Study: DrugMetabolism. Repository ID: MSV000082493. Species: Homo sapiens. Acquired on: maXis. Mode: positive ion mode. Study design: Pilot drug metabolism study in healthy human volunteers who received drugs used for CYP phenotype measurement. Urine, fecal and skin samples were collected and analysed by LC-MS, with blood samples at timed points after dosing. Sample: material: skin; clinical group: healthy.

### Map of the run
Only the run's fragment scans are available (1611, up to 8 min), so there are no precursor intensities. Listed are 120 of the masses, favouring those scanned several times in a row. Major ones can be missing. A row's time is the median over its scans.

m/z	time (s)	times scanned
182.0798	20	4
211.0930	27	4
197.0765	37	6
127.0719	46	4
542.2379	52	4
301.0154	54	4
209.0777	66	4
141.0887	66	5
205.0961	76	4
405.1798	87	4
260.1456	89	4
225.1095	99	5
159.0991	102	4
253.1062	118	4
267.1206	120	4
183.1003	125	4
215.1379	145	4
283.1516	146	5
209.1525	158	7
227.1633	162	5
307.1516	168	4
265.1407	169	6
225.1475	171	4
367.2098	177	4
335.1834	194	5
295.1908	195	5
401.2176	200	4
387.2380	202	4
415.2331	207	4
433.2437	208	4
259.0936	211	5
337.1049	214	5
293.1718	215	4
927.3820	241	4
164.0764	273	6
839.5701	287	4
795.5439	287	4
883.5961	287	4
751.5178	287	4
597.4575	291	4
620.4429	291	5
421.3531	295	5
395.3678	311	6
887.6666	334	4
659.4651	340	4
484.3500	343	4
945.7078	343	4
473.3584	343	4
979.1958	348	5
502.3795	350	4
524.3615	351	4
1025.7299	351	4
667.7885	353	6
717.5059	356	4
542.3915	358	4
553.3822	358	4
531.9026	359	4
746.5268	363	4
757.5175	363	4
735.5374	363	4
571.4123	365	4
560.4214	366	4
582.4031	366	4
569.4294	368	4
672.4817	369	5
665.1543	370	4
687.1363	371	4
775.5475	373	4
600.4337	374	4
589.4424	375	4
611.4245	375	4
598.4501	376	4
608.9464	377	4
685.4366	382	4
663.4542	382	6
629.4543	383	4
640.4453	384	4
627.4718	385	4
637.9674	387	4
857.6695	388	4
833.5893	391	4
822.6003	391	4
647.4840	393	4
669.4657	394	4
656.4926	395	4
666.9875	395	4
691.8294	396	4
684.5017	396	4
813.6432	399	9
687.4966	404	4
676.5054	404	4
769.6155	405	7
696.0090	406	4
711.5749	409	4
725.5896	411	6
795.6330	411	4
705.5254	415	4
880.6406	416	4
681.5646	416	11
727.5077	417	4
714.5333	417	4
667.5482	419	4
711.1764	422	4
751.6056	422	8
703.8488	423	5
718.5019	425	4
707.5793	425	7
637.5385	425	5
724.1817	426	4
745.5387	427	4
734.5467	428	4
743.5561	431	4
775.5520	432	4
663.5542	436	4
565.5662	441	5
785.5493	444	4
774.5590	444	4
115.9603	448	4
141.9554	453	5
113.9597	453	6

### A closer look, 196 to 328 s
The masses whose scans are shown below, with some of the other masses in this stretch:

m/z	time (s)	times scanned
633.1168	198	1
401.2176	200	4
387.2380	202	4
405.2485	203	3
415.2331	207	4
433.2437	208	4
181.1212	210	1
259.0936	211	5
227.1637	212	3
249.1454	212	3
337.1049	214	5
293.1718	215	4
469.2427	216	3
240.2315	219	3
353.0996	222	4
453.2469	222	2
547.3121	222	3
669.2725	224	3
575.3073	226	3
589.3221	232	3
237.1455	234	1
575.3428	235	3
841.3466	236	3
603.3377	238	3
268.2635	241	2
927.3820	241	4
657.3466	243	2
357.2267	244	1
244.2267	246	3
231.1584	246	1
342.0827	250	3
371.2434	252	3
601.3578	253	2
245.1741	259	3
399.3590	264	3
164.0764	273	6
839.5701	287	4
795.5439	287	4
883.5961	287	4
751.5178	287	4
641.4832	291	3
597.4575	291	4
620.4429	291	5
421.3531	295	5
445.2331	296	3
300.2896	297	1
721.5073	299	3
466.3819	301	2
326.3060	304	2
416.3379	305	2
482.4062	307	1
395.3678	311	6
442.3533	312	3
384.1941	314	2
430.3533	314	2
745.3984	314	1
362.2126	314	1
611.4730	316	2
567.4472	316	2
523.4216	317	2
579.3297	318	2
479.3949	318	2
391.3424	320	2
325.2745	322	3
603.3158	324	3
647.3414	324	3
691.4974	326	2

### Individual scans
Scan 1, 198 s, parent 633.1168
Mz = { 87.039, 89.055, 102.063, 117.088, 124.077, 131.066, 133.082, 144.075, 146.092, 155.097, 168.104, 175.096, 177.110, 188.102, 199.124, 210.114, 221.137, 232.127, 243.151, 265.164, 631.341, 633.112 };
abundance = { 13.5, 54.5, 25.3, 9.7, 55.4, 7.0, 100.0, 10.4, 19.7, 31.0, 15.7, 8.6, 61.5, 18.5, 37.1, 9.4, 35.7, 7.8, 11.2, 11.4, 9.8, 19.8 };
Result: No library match. No formula scored well. Low-mass fragments fit 144.075 C5H10N3O2+, 124.077 C7H10NO+.

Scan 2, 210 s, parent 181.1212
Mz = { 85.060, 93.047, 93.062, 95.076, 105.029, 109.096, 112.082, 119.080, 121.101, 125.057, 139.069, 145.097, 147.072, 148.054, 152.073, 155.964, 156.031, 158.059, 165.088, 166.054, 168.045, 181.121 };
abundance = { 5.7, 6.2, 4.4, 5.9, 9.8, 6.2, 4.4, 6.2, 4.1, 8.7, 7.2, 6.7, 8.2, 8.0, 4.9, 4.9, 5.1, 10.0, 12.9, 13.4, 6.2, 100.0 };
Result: Tentative composition C11H17O2+. Possibly formed in the source.

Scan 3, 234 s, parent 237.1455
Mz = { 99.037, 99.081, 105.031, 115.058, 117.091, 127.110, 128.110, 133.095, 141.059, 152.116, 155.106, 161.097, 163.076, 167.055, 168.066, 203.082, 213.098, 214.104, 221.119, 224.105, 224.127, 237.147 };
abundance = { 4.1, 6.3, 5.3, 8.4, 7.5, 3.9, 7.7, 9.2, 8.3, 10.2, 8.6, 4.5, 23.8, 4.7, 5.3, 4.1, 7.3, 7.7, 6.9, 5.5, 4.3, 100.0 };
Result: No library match. No formula scored well.

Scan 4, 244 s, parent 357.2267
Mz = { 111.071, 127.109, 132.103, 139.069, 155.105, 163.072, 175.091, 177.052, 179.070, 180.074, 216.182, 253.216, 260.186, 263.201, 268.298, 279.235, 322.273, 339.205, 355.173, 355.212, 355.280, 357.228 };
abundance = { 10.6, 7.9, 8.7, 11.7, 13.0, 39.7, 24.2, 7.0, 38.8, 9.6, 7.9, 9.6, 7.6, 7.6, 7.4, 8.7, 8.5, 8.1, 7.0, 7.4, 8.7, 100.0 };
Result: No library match. No formula scored well. Low-mass fragments fit 132.103 C6H14NO2+.

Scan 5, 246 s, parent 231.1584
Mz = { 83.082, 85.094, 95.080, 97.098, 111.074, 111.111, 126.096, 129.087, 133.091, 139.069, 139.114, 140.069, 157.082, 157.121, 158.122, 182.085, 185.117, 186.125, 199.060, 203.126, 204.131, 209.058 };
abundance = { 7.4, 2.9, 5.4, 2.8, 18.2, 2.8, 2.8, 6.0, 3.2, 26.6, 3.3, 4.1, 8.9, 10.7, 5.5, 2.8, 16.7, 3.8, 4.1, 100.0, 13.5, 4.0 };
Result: C12H23O4+; most likely C12H22O4 as [M+H]+. No structure assigned. Estimated probability 0.94.
Peak formulas, by exact mass: 203.126 C10H19O4+ (C2H4 lost); 185.117 C10H17O3+ (C2H6O lost); 157.121 C9H17O2+ (C3H6O2 lost)
Candidates for C12H22O4 [M+H]+, with the chance of each: Diethyl suberate, CCOC(=O)CCCCCCC(=O)OCC (0.39); 10-ethoxy-10-oxodecanoic acid, CCOC(=O)CCCCCCCCC(=O)O (0.04); diethyl 2-pentylpropanedioate, CCCCCC(C(=O)OCC)C(=O)OCC (0.03); something else (0.54)

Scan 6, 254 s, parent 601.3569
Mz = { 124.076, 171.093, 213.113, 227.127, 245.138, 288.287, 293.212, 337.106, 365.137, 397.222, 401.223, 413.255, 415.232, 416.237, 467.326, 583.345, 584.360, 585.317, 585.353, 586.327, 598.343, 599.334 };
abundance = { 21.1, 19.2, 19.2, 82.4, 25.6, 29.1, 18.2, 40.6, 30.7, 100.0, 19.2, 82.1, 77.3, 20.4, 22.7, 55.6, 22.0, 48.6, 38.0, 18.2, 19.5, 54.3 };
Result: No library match. No formula scored well. Losses from the precursor: H2O to 583.345.

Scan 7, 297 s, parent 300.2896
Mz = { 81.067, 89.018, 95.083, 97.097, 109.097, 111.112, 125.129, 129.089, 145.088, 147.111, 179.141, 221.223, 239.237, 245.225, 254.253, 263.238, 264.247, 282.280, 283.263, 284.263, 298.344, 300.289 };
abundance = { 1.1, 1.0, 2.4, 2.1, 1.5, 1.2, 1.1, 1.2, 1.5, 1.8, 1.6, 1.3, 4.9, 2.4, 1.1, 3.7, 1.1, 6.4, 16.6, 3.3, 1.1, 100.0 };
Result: The ion is C18H38NO2+. Estimated probability 1.00.
Peak formulas, by exact mass: 300.289 C18H38NO2+ (precursor); 283.263 C18H35O2+ (NH3 lost); 282.280 C18H36NO+ (H2O lost); 239.237 C16H31O+ (C2H7NO lost); 129.089 C7H13O2+
Candidates for C18H37NO2 [M+H]+, with the chance of each: Palmitoylethanolamide, CCCCCCCCCCCCCCCC(=O)NCCO (0.22); something else (0.78)

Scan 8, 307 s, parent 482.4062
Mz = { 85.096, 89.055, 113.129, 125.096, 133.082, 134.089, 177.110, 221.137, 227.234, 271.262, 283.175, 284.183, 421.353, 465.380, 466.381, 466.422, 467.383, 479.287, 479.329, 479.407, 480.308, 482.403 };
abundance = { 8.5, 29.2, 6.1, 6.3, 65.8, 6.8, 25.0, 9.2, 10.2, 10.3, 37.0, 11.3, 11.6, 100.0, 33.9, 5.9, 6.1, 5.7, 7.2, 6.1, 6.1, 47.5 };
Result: Tentative composition C25H56NO7+. The call may need more than this one scan. Estimated probability 0.78.
Peak formulas, by exact mass: 482.403 C25H56NO7+ (precursor); 465.380 C25H53O7+ (NH3 lost); 421.353 C23H49O6+ (C2H7NO lost); 283.175 C12H27O7+; 227.234 C15H31O+; 125.096 C8H13O+
Candidates for C25H52O7 [M+NH4]+, with the chance of each: CCCCCCCCCCCCCOCCOCCOCCOCCOCCOCCO (0.18); CCCCCCCCCCCC(C)OCCOCCOCCOCCOCCOCCO (in silico) (0.04); something else (0.78)

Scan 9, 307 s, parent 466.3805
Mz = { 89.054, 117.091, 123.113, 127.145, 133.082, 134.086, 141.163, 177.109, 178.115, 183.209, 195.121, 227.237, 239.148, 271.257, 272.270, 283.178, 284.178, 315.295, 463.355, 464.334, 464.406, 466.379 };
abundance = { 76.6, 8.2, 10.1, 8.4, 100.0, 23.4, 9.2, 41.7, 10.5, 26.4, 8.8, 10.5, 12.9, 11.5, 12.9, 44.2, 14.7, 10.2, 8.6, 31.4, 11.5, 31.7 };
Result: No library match. No formula scored well. Low-mass fragments fit 141.163 C10H21+.

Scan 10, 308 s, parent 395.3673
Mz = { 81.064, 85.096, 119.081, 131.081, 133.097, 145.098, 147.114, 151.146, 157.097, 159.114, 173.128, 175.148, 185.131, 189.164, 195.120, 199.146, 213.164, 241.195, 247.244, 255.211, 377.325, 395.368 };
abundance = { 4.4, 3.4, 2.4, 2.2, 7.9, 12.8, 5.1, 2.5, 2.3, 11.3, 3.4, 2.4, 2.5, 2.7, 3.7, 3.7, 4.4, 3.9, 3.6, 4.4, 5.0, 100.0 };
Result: Tentative composition C29H47+.

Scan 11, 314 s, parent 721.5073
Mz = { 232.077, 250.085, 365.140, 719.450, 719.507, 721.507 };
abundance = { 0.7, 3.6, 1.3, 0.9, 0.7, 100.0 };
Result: The ion is C36H74NaO12+. This ion alone may not settle the call.

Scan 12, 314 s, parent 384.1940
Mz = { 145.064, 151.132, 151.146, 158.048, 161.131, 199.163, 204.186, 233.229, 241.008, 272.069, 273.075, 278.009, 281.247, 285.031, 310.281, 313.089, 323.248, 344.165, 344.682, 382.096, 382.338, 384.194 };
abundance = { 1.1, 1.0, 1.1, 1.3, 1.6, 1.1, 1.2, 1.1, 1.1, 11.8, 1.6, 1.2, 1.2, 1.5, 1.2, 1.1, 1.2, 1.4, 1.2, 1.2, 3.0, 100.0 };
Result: Tentative composition C24H27NNaO2+. This scan alone may not settle the call.

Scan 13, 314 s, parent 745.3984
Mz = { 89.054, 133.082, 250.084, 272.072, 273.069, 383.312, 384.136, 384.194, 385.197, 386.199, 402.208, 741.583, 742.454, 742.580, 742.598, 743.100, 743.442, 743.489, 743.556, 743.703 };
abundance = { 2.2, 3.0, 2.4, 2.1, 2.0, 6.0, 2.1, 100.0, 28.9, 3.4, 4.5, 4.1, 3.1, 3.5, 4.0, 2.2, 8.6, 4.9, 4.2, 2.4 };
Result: The ion is C48H54N2NaO4+. Estimated probability 0.92. Likely class: Benzene and substituted derivatives.

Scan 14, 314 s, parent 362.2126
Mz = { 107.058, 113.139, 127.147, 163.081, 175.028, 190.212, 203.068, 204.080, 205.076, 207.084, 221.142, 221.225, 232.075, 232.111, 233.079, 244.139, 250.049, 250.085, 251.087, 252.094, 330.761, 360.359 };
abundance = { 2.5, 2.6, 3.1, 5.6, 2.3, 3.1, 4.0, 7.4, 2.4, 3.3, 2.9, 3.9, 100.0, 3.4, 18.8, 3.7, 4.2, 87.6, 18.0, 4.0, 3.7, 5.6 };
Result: C24H28NO2+; most likely C24H27NO2 as [M+H]+. No structure assigned. This scan alone may not settle the call. Estimated probability 0.86.
Peak formulas, by exact mass: 250.085 C16H12NO2+; 232.075 C16H10NO+; 204.080 C15H10N+
Candidates for C24H27NO2 [M+H]+, with the chance of each: Octocrylene, CCCCC(CC)COC(=O)C(C#N)=C(c1ccccc1)c1ccccc1 (0.28); octan-2-yl 2-cyano-3,3-diphenylprop-2-enoate, CCCCCCC(C)OC(=O)C(C#N)=C(c1ccccc1)c1ccccc1 (0.03); something else (0.69)

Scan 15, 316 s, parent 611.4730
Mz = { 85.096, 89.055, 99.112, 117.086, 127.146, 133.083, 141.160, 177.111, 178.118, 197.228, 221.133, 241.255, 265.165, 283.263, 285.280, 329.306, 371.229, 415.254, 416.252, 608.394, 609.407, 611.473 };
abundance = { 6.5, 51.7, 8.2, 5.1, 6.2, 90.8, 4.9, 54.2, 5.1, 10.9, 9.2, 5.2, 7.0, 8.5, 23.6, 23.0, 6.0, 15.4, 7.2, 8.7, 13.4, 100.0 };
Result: The ion is C32H67O10+.

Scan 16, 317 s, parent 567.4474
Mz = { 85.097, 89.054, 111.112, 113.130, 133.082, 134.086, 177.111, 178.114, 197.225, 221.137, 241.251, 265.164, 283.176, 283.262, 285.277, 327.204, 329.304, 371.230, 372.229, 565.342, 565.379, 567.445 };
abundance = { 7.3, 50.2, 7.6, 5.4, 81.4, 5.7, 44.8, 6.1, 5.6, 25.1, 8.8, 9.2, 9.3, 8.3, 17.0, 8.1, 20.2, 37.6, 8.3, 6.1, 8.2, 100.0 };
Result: C30H63O9+; most likely C30H62O9 as [M+H]+. No structure assigned. Estimated probability 0.94. Likely class: Organooxygen compounds.
Peak formulas, by exact mass: 567.445 C30H63O9+ (precursor); 371.230 C16H35O9+; 329.304 C20H41O3+; 285.277 C18H37O2+; 283.262 C18H35O2+; 283.176 C12H27O7+; 265.164 C12H25O6+; 241.251 C16H33O+; 221.137 C10H21O5+; 197.225 C14H29+; 177.111 C8H17O4+
Candidates for C30H62O9 [M+H]+, with the chance of each: CCCCCCCCCCCCCCOCCOCCOCCOCCOCCOCCOCCOCCO (0.49); something else (0.51)

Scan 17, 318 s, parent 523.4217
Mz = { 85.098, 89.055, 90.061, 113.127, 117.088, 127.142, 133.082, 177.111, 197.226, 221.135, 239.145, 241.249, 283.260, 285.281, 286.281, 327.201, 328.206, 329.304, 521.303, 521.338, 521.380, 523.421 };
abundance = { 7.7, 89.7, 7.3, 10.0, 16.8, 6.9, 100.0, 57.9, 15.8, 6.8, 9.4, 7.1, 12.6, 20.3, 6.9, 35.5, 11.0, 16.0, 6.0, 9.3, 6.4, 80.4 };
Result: Tentative composition C28H59O8+. This scan alone may not settle the call.

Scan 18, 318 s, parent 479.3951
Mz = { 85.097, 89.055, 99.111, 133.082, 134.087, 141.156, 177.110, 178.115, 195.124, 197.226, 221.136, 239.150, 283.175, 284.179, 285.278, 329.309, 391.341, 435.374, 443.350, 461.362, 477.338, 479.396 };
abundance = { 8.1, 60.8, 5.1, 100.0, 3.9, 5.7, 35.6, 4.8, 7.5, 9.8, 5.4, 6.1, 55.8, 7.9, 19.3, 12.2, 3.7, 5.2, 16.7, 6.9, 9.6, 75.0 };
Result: Tentative composition C26H55O7+. This scan alone may not settle the call. Much of the strong signal is not assigned to this ion.

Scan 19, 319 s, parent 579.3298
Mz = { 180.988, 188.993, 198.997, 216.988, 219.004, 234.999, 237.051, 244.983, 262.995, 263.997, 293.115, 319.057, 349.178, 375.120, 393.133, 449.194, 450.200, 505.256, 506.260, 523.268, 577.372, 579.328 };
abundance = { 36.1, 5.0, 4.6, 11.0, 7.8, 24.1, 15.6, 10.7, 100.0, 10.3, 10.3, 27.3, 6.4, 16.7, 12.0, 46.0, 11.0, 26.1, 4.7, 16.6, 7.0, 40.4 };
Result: Tentative composition C28H52O10P+. Estimated probability 0.67.
Peak formulas, by exact mass: 579.328 C28H52O10P+ (precursor); 523.268 C24H44O10P+ (C4H8 lost); 505.256 C24H42O9P+ (C4H10O lost); 449.194 C20H34O9P+; 393.133 C16H26O9P+; 349.178 C16H30O6P+; 244.983 C8H6O7P+; 219.004 C7H8O6P+; 216.988 C7H6O6P+; 188.993 C6H6O5P+; 180.988 C4H6O6P+

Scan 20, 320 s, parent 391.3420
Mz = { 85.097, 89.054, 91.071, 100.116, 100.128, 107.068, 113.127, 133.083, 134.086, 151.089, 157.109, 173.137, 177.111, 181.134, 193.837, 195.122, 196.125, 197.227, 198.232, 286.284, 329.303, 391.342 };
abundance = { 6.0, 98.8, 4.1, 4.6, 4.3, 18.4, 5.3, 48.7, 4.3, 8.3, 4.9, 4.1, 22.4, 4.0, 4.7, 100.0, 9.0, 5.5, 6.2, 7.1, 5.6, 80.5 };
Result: Tentative composition C22H47O5+. This scan alone may not settle the call.

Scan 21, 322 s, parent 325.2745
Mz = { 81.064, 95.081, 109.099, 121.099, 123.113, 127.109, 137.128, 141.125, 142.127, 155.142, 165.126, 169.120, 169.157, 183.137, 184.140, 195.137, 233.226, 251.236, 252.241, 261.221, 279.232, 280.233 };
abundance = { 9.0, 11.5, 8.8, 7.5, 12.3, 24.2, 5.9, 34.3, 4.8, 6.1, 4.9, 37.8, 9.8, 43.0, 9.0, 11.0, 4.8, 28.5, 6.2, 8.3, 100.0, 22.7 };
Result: C20H37O3+; most likely C20H36O3 as [M+H]+. No structure assigned. Estimated probability 0.88.
Peak formulas, by exact mass: 279.232 C18H31O2+ (C2H6O lost); 261.221 C18H29O+; 251.236 C17H31O+ (C3H6O2 lost); 233.226 C17H29+ (C3H8O3 lost); 195.137 C12H19O2+; 183.137 C11H19O2+; 169.157 C11H21O+; 169.120 C10H17O2+; 165.126 C11H17O+; 155.142 C10H19O+; 141.125 C9H17O+; 121.099 C9H13+

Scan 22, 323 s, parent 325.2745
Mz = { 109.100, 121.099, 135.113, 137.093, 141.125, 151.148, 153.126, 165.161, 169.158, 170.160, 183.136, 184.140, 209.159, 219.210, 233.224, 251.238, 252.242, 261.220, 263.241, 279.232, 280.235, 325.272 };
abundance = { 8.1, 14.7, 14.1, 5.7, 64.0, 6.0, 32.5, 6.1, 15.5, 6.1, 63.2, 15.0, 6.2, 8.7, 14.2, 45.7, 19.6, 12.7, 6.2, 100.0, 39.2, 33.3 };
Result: C20H37O3+; most likely C20H36O3 as [M+H]+. No structure assigned. Estimated probability 0.88.
Peak formulas, by exact mass: 325.272 C20H37O3+ (precursor); 279.232 C18H31O2+ (C2H6O lost); 261.220 C18H29O+; 251.238 C17H31O+ (C3H6O2 lost); 233.224 C17H29+ (C3H8O3 lost); 219.210 C16H27+; 183.136 C11H19O2+; 169.158 C11H21O+; 153.126 C10H17O+; 151.148 C11H19+; 109.100 C8H13+

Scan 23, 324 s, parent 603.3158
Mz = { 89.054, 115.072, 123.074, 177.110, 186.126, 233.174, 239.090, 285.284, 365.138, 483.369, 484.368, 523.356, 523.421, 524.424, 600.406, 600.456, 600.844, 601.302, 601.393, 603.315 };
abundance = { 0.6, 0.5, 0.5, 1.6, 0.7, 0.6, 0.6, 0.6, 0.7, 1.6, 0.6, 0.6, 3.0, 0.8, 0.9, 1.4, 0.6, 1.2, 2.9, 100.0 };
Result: Tentative composition C28H51NaO10P+. What was isolated is the M+2 isotope of that ion.

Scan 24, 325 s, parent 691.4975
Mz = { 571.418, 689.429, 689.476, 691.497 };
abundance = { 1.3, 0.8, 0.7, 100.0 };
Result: Tentative composition C35H72NaO11+. This ion alone may not settle the call.

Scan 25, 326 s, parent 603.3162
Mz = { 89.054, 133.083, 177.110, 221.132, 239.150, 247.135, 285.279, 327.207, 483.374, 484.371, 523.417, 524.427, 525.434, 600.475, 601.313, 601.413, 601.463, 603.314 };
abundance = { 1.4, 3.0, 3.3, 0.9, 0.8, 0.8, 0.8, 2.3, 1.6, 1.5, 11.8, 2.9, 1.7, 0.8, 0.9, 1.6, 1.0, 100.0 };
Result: Tentative composition C28H51NaO10P+. What was isolated is the M+2 isotope of that ion.

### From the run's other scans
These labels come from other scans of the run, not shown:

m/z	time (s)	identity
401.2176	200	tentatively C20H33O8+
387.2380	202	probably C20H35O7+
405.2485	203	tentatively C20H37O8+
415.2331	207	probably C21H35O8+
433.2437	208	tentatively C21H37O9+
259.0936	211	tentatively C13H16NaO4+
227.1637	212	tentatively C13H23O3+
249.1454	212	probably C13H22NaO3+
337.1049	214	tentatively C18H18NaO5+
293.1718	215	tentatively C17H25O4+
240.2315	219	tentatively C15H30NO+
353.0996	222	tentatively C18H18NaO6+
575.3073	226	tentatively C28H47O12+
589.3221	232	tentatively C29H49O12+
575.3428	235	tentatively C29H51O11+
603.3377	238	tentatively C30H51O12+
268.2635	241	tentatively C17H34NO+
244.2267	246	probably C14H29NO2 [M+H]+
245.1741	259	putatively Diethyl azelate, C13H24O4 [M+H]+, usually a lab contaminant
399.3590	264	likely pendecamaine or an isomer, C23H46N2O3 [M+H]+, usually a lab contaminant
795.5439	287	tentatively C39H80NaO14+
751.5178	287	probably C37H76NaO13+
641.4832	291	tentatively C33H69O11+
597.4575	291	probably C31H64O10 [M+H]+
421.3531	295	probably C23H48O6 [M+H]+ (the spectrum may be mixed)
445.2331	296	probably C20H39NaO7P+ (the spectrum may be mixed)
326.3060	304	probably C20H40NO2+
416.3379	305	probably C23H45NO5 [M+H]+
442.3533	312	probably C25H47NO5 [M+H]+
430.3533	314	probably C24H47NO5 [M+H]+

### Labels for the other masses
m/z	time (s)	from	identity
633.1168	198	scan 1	unlabelled
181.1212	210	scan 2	tentatively C11H17O2+
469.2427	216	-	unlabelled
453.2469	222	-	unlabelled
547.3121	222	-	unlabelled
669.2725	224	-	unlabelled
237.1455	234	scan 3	unlabelled
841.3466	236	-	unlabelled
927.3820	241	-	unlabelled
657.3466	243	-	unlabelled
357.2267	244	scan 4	unlabelled
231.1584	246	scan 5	probably C12H22O4 [M+H]+
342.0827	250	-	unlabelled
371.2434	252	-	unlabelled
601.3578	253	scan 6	unlabelled
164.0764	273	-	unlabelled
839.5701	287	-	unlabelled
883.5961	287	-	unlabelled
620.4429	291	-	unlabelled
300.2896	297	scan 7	C18H38NO2+
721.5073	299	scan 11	probably C36H74NaO12+
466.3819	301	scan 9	unlabelled
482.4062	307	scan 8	tentatively C25H56NO7+
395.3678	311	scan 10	tentatively C29H47+
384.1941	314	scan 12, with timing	probably [M+Na]+ of the molecule that gives 362.2126 (C24H27NO2)
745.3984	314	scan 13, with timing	probably [2M+Na]+ of the molecule that gives 362.2126 (C24H27NO2)
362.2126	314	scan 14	probably C24H27NO2 [M+H]+
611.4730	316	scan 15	probably C32H67O10+, in a PEG-type series, so probably a contaminant
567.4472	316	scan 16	probably C30H62O9 [M+H]+, in a PEG-type series, so probably a contaminant
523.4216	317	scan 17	tentatively C28H59O8+, in a PEG-type series, so probably a contaminant
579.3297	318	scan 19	tentatively C28H52O10P+
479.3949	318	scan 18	tentatively C26H55O7+ (the spectrum may be mixed), in a PEG-type series, so probably a contaminant
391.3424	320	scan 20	tentatively C22H47O5+, in a PEG-type series, so probably a contaminant
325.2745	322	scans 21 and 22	probably C20H36O3 [M+H]+
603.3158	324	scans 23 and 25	perhaps an isotope peak of C28H51NaO10P+
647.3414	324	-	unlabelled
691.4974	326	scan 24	tentatively C35H72NaO11+

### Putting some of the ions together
- At 314 s, 3 masses probably come from one molecule, C24H27NO2: 362.2126 [M+H]+, 384.1941 [M+Na]+ and 745.3984 [2M+Na]+.